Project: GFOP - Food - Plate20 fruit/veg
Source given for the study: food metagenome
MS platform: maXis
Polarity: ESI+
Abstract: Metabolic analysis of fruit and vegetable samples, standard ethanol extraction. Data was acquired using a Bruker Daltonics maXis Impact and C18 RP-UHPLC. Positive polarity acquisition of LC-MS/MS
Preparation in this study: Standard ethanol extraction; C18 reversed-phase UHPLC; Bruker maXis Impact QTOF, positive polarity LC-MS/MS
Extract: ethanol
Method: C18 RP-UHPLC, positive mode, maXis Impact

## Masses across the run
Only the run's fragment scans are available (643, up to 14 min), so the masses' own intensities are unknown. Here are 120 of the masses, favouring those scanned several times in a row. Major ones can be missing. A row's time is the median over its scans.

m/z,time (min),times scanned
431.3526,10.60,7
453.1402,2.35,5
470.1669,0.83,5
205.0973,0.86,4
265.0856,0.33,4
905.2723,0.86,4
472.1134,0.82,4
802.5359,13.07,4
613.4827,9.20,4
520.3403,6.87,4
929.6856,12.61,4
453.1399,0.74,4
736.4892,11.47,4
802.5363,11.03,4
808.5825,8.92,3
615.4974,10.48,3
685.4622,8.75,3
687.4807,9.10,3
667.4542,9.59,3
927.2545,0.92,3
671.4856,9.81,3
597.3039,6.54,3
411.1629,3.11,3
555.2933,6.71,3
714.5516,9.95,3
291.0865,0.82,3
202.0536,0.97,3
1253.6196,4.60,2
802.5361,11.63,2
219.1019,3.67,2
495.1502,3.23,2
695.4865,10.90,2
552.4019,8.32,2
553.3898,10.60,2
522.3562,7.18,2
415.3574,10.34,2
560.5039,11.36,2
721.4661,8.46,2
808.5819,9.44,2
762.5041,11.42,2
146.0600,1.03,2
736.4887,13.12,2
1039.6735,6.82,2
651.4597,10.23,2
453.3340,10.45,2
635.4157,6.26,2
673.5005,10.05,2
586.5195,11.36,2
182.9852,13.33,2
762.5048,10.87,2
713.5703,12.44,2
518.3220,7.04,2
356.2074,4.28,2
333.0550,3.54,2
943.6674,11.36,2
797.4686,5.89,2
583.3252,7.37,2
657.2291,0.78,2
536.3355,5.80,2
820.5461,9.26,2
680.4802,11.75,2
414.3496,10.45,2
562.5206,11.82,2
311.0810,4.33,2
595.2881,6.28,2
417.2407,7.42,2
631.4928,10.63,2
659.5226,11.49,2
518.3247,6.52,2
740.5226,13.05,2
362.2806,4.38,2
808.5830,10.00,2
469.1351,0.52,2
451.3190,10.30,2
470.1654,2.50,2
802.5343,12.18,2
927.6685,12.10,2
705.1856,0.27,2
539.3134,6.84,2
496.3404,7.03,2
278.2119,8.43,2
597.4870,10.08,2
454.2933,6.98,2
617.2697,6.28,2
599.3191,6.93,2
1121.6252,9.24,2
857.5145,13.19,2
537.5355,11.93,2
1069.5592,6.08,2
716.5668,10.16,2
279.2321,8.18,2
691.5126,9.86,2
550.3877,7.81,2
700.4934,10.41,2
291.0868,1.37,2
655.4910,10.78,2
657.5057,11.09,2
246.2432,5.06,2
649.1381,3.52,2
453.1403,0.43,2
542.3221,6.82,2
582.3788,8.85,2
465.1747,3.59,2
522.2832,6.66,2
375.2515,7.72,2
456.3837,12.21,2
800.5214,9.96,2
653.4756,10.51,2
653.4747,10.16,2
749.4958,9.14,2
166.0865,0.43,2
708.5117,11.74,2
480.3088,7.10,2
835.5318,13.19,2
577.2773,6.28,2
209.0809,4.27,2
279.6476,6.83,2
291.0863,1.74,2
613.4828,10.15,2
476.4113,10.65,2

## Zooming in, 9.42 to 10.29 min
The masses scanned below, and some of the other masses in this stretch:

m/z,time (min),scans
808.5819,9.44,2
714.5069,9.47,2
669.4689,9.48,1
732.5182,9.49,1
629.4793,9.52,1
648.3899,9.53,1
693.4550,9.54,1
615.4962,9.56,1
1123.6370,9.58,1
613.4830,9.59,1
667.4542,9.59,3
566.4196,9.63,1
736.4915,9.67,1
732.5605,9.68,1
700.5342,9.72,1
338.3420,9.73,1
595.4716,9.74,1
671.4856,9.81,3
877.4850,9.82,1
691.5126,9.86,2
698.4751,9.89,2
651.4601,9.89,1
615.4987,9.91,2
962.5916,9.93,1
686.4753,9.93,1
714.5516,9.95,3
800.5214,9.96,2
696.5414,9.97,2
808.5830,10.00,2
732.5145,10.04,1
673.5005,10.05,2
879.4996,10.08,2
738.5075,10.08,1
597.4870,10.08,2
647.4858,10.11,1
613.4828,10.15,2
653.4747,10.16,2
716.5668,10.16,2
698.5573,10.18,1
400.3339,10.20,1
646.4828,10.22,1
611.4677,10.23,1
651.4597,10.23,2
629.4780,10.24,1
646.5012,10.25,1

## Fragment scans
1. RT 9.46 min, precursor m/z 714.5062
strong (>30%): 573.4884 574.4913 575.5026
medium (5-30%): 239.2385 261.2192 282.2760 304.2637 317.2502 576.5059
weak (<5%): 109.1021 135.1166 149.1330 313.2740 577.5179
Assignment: Lipid: PE 34:3 (C39H72NO8P, [M+H]+). Only the total of carbons and double bonds is known.
Peaks:
  575.5026 = C37H67O4+ (loss of C2H6NO4P)
  573.4884 = C37H65O4+ (loss of C2H8NO4P)
  313.2740 = C19H37O3+
  304.2637 = C20H34NO+

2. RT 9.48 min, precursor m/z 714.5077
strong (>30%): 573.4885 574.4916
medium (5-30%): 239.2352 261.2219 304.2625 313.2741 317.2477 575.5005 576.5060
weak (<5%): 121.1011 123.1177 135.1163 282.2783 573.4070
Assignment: PE 34:3, C39H72NO8P, [M+H]+; phosphatidylethanolamine by its class-specific fragments.
Peaks:
  573.4885 = C37H65O4+ (loss of C2H8NO4P)
  317.2477 = C21H33O2+
  313.2741 = C19H37O3+
  304.2625 = C20H34NO+
  282.2783 = C18H36NO+
  261.2219 = C18H29O+
  123.1177 = C9H15+

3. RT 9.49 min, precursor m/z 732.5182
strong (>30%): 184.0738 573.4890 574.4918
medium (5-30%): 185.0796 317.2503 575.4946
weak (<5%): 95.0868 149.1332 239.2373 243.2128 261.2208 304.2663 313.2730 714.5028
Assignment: Ion formula probably C39H75NO9P+. Estimated probability 0.61.
Peaks:
  573.4890 = C37H65O4+
  261.2208 = C18H29O+
  184.0738 = C5H15NO4P+

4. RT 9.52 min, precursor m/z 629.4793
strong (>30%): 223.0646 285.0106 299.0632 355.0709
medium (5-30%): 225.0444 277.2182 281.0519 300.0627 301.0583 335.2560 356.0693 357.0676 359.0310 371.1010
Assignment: No annotation.

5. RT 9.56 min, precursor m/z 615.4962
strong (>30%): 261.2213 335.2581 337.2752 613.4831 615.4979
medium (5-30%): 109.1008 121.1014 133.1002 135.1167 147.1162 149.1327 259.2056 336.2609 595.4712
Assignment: Ion formula C39H67O5+; adduct and structure open. Estimated probability 0.95. Likely class: Glycerolipids.
Peaks:
  615.4979 = precursor
  335.2581 = C21H35O3+
  261.2213 = C18H29O+
  259.2056 = C18H27O+
  149.1327 = C11H17+
  147.1162 = C11H15+
  135.1167 = C10H15+
  133.1002 = C10H13+
  121.1014 = C9H13+
  109.1008 = C8H13+

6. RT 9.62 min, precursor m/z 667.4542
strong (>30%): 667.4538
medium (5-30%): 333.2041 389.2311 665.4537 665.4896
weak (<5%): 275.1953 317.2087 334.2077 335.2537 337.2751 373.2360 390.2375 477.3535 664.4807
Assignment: Ion formula probably C39H64NaO7+. Estimated probability 0.59.
Ranked candidates for C39H64O7 [M+Na]+:
  0.09 DG(9D3/9D3/0:0), CCCc1oc(CCCCCCCCC(=O)OCC(CO)OC(=O)CCCCCCCCc2oc(CCC)c(C)c2C)c(C)c1C
  0.91 something else
Peaks:
  667.4538 = precursor
  477.3535 = C27H50NaO5+ (loss of C12H14O2)
  333.2041 = C18H30NaO4+
  317.2087 = C18H30NaO3+

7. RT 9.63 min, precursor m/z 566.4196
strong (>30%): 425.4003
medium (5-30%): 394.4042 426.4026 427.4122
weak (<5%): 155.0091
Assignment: Fragments are those of a lysophosphatidylethanolamine. Mass fits LPE 24:0, C29H60NO7P, as [M+H]+.
Peaks:
  425.4003 = C27H53O3+ (loss of C2H8NO4P)
  394.4042 = C26H52NO+ (loss of C3H9O6P)

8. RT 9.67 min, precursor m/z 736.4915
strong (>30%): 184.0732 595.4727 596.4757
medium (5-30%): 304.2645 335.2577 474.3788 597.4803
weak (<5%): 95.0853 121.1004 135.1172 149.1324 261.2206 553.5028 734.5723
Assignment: Ion formula C41H71NO8P+; adduct and structure open. Estimated probability 1.00. Likely class: Glycerophospholipids.
Peaks:
  595.4727 = C39H63O4+ (loss of C2H8NO4P)
  335.2577 = C21H35O3+
  304.2645 = C20H34NO+
  261.2206 = C18H29O+
  184.0732 = C5H15NO4P+
  135.1172 = C10H15+
  121.1004 = C9H13+

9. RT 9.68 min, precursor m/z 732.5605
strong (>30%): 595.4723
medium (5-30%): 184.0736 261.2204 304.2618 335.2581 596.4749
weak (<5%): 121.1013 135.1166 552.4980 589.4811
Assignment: Ion formula C40H78NO10+; adduct and structure open.

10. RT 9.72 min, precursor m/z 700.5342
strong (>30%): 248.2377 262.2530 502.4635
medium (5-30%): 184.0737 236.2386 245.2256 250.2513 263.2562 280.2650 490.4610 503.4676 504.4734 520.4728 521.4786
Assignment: Lipid HexCer 33:2;O3 (C39H73NO9, [M+H]+); chains and positions are not fixed. Estimated probability 0.95.
Peaks:
  520.4728 = C33H62NO3+ (loss of C6H12O6)
  502.4635 = C33H60NO2+ (loss of C6H14O7)
  490.4610 = C32H60NO2+
  262.2530 = C18H32N+
  248.2377 = C17H30N+
  245.2256 = C18H29+

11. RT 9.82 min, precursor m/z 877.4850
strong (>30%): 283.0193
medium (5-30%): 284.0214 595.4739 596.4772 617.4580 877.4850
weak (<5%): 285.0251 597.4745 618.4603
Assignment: Likely formula C45H75O13P ([M+Na]+, ion C45H75NaO13P+). Estimated probability 0.98. Likely class: Glycerophospholipids.
Peaks:
  877.4850 = precursor
  595.4739 = C39H63O4+
  283.0193 = C6H13NaO9P+

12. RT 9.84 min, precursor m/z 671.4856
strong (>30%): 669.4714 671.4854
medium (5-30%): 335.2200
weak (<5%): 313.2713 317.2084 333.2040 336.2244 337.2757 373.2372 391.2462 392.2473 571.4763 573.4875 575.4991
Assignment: Ion formula probably C39H68NaO7+. The call may need more than this one scan.

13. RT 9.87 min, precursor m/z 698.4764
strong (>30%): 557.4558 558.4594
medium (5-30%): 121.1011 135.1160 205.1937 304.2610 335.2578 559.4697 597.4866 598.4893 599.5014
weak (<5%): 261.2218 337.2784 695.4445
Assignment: Fragments are those of a phosphatidylethanolamine. Mass fits PE 33:4, C38H68NO8P, as [M+H]+.
Peaks:
  557.4558 = C36H61O4+ (loss of C2H8NO4P)
  335.2578 = C21H35O3+
  261.2218 = C18H29O+
  135.1160 = C10H15+
  121.1011 = C9H13+

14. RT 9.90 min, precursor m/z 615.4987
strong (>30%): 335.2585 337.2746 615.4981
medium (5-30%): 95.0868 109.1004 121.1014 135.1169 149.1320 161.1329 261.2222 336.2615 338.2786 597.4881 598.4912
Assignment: Ion formula probably C39H67O5+.
Peaks:
  615.4981 = precursor
  597.4881 = C39H65O4+ (loss of H2O)
  337.2746 = C21H37O3+
  335.2585 = C21H35O3+
  261.2222 = C18H29O+
  161.1329 = C12H17+
  149.1320 = C11H17+
  135.1169 = C10H15+
  121.1014 = C9H13+
  109.1004 = C8H13+

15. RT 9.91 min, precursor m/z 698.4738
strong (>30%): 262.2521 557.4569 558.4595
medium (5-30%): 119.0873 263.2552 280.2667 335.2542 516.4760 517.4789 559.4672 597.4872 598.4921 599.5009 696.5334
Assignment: Ion formula C38H69NO8P+; adduct and structure open. Estimated probability 0.99. Likely class: Glycerophospholipids.
Peaks:
  557.4569 = C36H61O4+ (loss of C2H8NO4P)
  516.4760 = C34H62NO2+ (loss of C4H7O6P)
  262.2521 = C18H32N+

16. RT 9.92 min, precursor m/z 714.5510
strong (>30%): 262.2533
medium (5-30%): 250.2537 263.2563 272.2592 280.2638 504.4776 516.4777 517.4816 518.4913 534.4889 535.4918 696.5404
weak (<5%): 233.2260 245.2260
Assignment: A weak lead: HexCer 34:2;O3, C40H75NO9, [M+H]+. Estimated probability 0.53.
Peaks:
  696.5404 = C40H74NO8+ (loss of H2O)
  534.4889 = C34H64NO3+ (loss of C6H12O6)
  518.4913 = C34H64NO2+ (loss of C6H12O7)
  516.4777 = C34H62NO2+ (loss of C6H14O7)
  504.4776 = C33H62NO2+
  280.2638 = C18H34NO+
  272.2592 = C16H34NO2+
  262.2533 = C18H32N+
  250.2537 = C17H32N+
  233.2260 = C17H29+

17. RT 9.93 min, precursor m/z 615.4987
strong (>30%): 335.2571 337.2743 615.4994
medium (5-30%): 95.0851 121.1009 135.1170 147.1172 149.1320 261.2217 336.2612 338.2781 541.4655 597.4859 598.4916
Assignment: Ion formula probably C39H67O5+.
Peaks:
  615.4994 = precursor
  597.4859 = C39H65O4+ (loss of H2O)
  337.2743 = C21H37O3+
  335.2571 = C21H35O3+
  261.2217 = C18H29O+
  149.1320 = C11H17+
  147.1172 = C11H15+
  135.1170 = C10H15+
  121.1009 = C9H13+
  95.0851 = C7H11+

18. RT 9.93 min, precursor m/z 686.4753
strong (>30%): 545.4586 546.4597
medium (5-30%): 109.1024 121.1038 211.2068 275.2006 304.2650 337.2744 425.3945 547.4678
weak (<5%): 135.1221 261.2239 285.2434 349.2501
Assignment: Level 3: PE 32:3 | C37H68NO8P | [M+H]+. Only the total of carbons and double bonds is known.
Peaks:
  337.2744 = C21H37O3+
  275.2006 = C18H27O2+

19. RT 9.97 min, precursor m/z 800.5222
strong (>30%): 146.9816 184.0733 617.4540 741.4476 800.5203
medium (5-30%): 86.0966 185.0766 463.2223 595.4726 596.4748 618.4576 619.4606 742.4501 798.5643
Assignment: Ion formula C44H76NNaO8P+; adduct and structure open. Estimated probability 0.98. Likely class: Glycerophospholipids.
Peaks:
  800.5203 = precursor
  741.4476 = C41H67NaO8P+ (loss of C3H9N)
  595.4726 = C39H63O4+
  463.2223 = C23H37NaO6P+
  146.9816 = C2H5NaO4P+
  86.0966 = C5H12N+

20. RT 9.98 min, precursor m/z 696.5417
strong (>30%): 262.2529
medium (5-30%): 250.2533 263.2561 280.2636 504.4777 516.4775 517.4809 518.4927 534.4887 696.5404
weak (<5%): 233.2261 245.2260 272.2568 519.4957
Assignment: Elutes with scan 16, and the two masses fit one molecule, C40H75NO9, as [M+H]+ there and [M+H-H2O]+ here. So this ion is probably C40H74NO8+.
Peaks:
  696.5404 = precursor
  534.4887 = C34H64NO3+ (loss of C6H10O5)
  518.4927 = C34H64NO2+ (loss of C6H10O6)
  516.4775 = C34H62NO2+ (loss of C6H12O6)
  504.4777 = C33H62NO2+ (loss of C7H12O6)
  280.2636 = C18H34NO+
  262.2529 = C18H32N+
  250.2533 = C17H32N+
  233.2261 = C17H29+

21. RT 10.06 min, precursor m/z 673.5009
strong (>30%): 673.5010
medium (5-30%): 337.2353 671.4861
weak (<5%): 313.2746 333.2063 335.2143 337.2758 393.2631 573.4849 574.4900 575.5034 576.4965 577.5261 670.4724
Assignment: Ion formula probably C39H70NaO7+.

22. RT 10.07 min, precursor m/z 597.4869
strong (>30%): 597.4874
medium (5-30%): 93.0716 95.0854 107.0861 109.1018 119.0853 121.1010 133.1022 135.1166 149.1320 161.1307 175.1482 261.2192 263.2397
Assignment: Ion formula probably C39H65O4+.
Peaks:
  597.4874 = precursor
  175.1482 = C13H19+
  149.1320 = C11H17+
  135.1166 = C10H15+
  121.1010 = C9H13+
  119.0853 = C9H11+
  109.1018 = C8H13+
  107.0861 = C8H11+
  95.0854 = C7H11+

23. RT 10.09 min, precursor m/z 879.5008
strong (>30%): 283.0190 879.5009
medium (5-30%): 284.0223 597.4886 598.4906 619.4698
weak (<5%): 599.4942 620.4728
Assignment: Lipid PI 36:5 (C45H77O13P, [M+Na]+); chains and positions are not fixed. Estimated probability 0.96.
Peaks:
  879.5009 = precursor
  597.4886 = C39H65O4+
  283.0190 = C6H13NaO9P+

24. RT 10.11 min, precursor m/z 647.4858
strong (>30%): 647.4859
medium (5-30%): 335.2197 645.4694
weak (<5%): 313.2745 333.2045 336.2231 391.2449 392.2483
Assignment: Likely formula C37H68O7 ([M+Na]+, ion C37H68NaO7+). Estimated probability 0.73.
Peaks:
  647.4859 = precursor
  391.2449 = C21H36NaO5+
  335.2197 = C18H32NaO4+
  333.2045 = C18H30NaO4+
  313.2745 = C19H37O3+

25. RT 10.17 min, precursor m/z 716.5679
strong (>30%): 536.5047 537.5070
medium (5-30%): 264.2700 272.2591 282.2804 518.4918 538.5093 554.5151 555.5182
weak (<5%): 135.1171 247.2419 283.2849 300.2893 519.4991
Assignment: Likely formula C40H77NO9 ([M+H]+, ion C40H78NO9+). Estimated probability 0.99. Likely class: Sphingolipids.
Peaks:
  554.5151 = C34H68NO4+ (loss of C6H10O5)
  536.5047 = C34H66NO3+ (loss of C6H12O6)
  518.4918 = C34H64NO2+ (loss of C6H14O7)
  272.2591 = C16H34NO2+

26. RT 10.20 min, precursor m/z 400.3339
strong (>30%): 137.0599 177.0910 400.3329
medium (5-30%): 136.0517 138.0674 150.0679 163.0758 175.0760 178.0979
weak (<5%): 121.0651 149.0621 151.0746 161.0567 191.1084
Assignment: Fragments with one fitting formula: 137.0599 C8H9O2+. Tentative formulas, best first: C23H47NO2P+ 0.20.

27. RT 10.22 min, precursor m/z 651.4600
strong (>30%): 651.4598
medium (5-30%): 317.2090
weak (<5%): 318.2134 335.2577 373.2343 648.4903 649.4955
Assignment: Likely formula C39H64O6 ([M+Na]+, ion C39H64NaO6+). Estimated probability 0.74.
Peaks:
  651.4598 = precursor
  373.2343 = C21H34NaO4+
  335.2577 = C21H35O3+
  317.2090 = C18H30NaO3+

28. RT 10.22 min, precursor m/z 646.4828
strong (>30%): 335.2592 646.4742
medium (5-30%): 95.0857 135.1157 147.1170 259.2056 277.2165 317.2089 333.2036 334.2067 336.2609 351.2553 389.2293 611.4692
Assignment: Fragments with one fitting formula: 147.1170 C11H15+, 95.0857 C7H11+.

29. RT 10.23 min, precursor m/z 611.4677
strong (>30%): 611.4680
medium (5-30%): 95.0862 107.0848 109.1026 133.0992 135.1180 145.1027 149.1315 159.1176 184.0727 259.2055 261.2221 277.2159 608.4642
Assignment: Not annotated.

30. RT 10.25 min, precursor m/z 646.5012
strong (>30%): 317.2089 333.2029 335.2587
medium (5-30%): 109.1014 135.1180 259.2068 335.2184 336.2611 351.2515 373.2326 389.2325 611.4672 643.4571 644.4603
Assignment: Fragments with one fitting formula: 109.1014 C8H13+.

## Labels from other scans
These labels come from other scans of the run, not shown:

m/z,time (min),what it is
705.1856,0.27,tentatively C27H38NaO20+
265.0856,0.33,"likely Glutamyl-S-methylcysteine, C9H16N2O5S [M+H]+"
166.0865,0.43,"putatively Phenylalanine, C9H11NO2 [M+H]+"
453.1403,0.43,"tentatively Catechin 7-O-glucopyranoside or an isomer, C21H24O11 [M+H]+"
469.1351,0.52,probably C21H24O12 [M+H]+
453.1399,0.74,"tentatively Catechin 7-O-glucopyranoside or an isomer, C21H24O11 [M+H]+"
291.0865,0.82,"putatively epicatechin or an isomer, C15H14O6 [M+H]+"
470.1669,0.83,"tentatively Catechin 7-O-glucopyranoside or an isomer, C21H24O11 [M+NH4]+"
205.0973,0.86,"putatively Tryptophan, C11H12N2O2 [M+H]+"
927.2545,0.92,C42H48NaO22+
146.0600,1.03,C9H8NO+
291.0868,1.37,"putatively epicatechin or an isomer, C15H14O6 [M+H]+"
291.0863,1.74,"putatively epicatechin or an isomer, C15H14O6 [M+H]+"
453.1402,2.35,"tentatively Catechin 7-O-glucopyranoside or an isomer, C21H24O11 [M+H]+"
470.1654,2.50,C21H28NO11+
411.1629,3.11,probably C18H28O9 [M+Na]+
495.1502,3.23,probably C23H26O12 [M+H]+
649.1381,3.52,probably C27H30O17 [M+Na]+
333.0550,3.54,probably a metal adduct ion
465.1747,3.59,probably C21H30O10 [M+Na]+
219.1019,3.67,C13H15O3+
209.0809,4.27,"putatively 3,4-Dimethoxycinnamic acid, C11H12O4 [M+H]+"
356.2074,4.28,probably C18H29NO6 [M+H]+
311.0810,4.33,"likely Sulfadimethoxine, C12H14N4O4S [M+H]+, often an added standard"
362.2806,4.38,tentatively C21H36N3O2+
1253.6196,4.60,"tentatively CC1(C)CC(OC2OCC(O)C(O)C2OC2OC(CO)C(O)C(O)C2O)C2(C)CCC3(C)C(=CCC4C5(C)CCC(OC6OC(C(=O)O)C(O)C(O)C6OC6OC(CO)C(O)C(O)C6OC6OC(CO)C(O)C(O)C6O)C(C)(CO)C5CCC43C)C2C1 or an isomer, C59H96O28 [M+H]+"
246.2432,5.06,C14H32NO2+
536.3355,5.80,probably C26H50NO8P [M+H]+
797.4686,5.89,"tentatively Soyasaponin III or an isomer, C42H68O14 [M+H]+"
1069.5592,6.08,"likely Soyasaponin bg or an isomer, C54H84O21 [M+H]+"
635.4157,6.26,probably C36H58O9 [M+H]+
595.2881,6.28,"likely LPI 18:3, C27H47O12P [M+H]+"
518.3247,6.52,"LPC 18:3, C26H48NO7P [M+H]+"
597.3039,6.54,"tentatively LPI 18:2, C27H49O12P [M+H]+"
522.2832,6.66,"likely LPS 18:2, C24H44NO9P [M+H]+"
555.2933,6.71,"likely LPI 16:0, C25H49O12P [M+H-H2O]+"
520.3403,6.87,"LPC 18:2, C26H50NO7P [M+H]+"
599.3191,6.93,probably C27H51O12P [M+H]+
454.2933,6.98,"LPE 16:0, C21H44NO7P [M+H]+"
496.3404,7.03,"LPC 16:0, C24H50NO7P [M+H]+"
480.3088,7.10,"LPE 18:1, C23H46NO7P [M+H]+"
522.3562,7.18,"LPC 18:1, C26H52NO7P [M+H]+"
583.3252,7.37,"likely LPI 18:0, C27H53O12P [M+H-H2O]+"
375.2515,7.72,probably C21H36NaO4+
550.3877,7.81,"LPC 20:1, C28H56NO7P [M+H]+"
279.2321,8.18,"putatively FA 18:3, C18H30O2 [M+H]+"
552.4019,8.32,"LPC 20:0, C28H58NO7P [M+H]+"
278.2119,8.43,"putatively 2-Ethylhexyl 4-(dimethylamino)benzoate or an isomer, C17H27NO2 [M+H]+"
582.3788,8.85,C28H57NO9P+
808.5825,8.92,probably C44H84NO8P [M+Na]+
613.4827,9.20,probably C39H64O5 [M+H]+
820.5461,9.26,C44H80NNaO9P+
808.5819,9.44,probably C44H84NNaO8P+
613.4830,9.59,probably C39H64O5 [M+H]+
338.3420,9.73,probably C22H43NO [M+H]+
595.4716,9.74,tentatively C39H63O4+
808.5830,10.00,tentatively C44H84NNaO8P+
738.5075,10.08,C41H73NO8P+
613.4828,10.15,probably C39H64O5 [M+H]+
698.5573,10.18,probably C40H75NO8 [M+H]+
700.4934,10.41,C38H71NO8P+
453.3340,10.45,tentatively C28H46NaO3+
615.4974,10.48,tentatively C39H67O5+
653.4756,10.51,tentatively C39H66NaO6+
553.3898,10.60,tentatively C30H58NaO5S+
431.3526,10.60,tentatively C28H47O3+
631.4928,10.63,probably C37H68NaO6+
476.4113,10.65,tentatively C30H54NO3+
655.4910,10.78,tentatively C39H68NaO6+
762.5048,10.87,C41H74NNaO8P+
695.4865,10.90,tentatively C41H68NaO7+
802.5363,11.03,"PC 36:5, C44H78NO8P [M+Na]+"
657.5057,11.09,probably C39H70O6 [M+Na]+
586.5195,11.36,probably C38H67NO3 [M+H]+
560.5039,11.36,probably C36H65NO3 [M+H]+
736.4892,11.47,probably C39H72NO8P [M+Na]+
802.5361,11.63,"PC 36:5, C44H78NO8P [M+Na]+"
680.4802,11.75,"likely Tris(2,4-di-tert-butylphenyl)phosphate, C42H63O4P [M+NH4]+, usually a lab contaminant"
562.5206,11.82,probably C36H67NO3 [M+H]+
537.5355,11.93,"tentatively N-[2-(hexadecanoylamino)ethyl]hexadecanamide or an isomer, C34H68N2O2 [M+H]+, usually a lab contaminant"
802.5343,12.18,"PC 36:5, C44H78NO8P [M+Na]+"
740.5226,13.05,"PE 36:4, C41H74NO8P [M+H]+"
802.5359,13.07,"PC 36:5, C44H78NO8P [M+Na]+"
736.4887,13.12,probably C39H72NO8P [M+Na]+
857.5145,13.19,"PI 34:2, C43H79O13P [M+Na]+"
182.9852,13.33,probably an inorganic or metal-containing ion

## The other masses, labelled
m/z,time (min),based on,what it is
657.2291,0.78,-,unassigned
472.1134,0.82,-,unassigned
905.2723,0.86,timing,probably [2M+H]+ of the molecule that gives 470.1669 (tentatively Catechin 7-O-glucopyranoside or an isomer)
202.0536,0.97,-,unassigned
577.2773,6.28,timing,probably [M+H-H2O]+ of the molecule that gives 595.2881 (likely LPI 18:3)
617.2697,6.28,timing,probably [M+Na]+ of the molecule that gives 595.2881 (likely LPI 18:3)
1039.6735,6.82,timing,probably [2M+H]+ of the molecule that gives 520.3403 (LPC 18:2)
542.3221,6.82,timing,probably [M+Na]+ of the molecule that gives 520.3403 (LPC 18:2)
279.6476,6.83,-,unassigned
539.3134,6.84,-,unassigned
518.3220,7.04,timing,probably [M+Na]+ of the molecule that gives 496.3404 (LPC 16:0)
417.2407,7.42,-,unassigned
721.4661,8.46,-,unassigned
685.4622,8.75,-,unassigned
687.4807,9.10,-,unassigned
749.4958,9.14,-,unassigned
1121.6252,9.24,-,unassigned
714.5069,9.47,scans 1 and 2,"PE 34:3, C39H72NO8P [M+H]+"
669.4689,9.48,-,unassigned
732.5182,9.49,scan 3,tentatively C39H75NO9P+
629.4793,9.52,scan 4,unassigned
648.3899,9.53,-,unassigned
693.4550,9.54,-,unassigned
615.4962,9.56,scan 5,C39H67O5+
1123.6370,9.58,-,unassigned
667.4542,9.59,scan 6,tentatively C39H64NaO7+
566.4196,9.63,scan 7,"LPE 24:0, C29H60NO7P [M+H]+"
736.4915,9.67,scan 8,C41H71NO8P+
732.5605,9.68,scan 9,probably C40H78NO10+
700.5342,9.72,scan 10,"HexCer 33:2;O3, C39H73NO9 [M+H]+"
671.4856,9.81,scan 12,tentatively C39H68NaO7+
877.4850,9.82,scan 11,probably C45H75O13P [M+Na]+
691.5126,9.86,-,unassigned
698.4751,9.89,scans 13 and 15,"PE 33:4, C38H68NO8P [M+H]+"
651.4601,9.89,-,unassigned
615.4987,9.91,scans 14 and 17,tentatively C39H67O5+
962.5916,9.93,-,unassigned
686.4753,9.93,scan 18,"PE 32:3, C37H68NO8P [M+H]+"
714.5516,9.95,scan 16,"tentatively HexCer 34:2;O3, C40H75NO9 [M+H]+"
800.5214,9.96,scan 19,C44H76NNaO8P+
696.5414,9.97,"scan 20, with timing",probably [M+H-H2O]+ of the molecule that gives 714.5516 (tentatively HexCer 34:2;O3)
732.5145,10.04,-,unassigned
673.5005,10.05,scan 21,tentatively C39H70NaO7+
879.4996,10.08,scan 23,"PI 36:5, C45H77O13P [M+Na]+"
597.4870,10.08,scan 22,tentatively C39H65O4+
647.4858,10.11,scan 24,probably C37H68O7 [M+Na]+
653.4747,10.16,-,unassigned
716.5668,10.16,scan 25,probably C40H77NO9 [M+H]+
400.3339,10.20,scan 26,unassigned
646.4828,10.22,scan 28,unassigned
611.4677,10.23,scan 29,unassigned
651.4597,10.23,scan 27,probably C39H64O6 [M+Na]+
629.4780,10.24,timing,probably [M+H]+ of the molecule that gives 651.4597 (C39H64O6)
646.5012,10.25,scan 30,unassigned
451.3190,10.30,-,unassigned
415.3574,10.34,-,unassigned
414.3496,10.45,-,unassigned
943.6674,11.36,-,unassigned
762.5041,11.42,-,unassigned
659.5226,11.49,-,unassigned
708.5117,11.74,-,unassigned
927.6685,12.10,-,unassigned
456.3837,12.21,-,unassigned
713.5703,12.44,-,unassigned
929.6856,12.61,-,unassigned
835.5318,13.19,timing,probably [M+H]+ of the molecule that gives 857.5145 (PI 34:2)

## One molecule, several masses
- At 0.83 min, 2 masses probably come from one molecule, tentatively Catechin 7-O-glucopyranoside or an isomer (C21H24O11): 470.1669 [M+NH4]+ and 905.2723 [2M+H]+.
- At 6.28 min, 3 masses probably come from one molecule, likely LPI 18:3 (C27H47O12P): 595.2881 [M+H]+, 617.2697 [M+Na]+ and 577.2773 [M+H-H2O]+.
- At 6.87 min, 3 masses probably come from one molecule, LPC 18:2 (C26H50NO7P): 520.3403 [M+H]+, 542.3221 [M+Na]+ and 1039.6735 [2M+H]+.
- At 7.03 min, 2 masses probably come from one molecule, LPC 16:0 (C24H50NO7P): 496.3404 [M+H]+ and 518.3220 [M+Na]+.
- At 9.95 min, 2 masses probably come from one molecule, tentatively HexCer 34:2;O3 (C40H75NO9): 714.5516 [M+H]+ and 696.5414 [M+H-H2O]+.
- At 10.23 min, 2 masses probably come from one molecule, C39H64O6: 651.4597 [M+Na]+ and 629.4780 [M+H]+.
- At 13.19 min, 2 masses probably come from one molecule, PI 34:2 (C43H79O13P): 857.5145 [M+Na]+ and 835.5318 [M+H]+.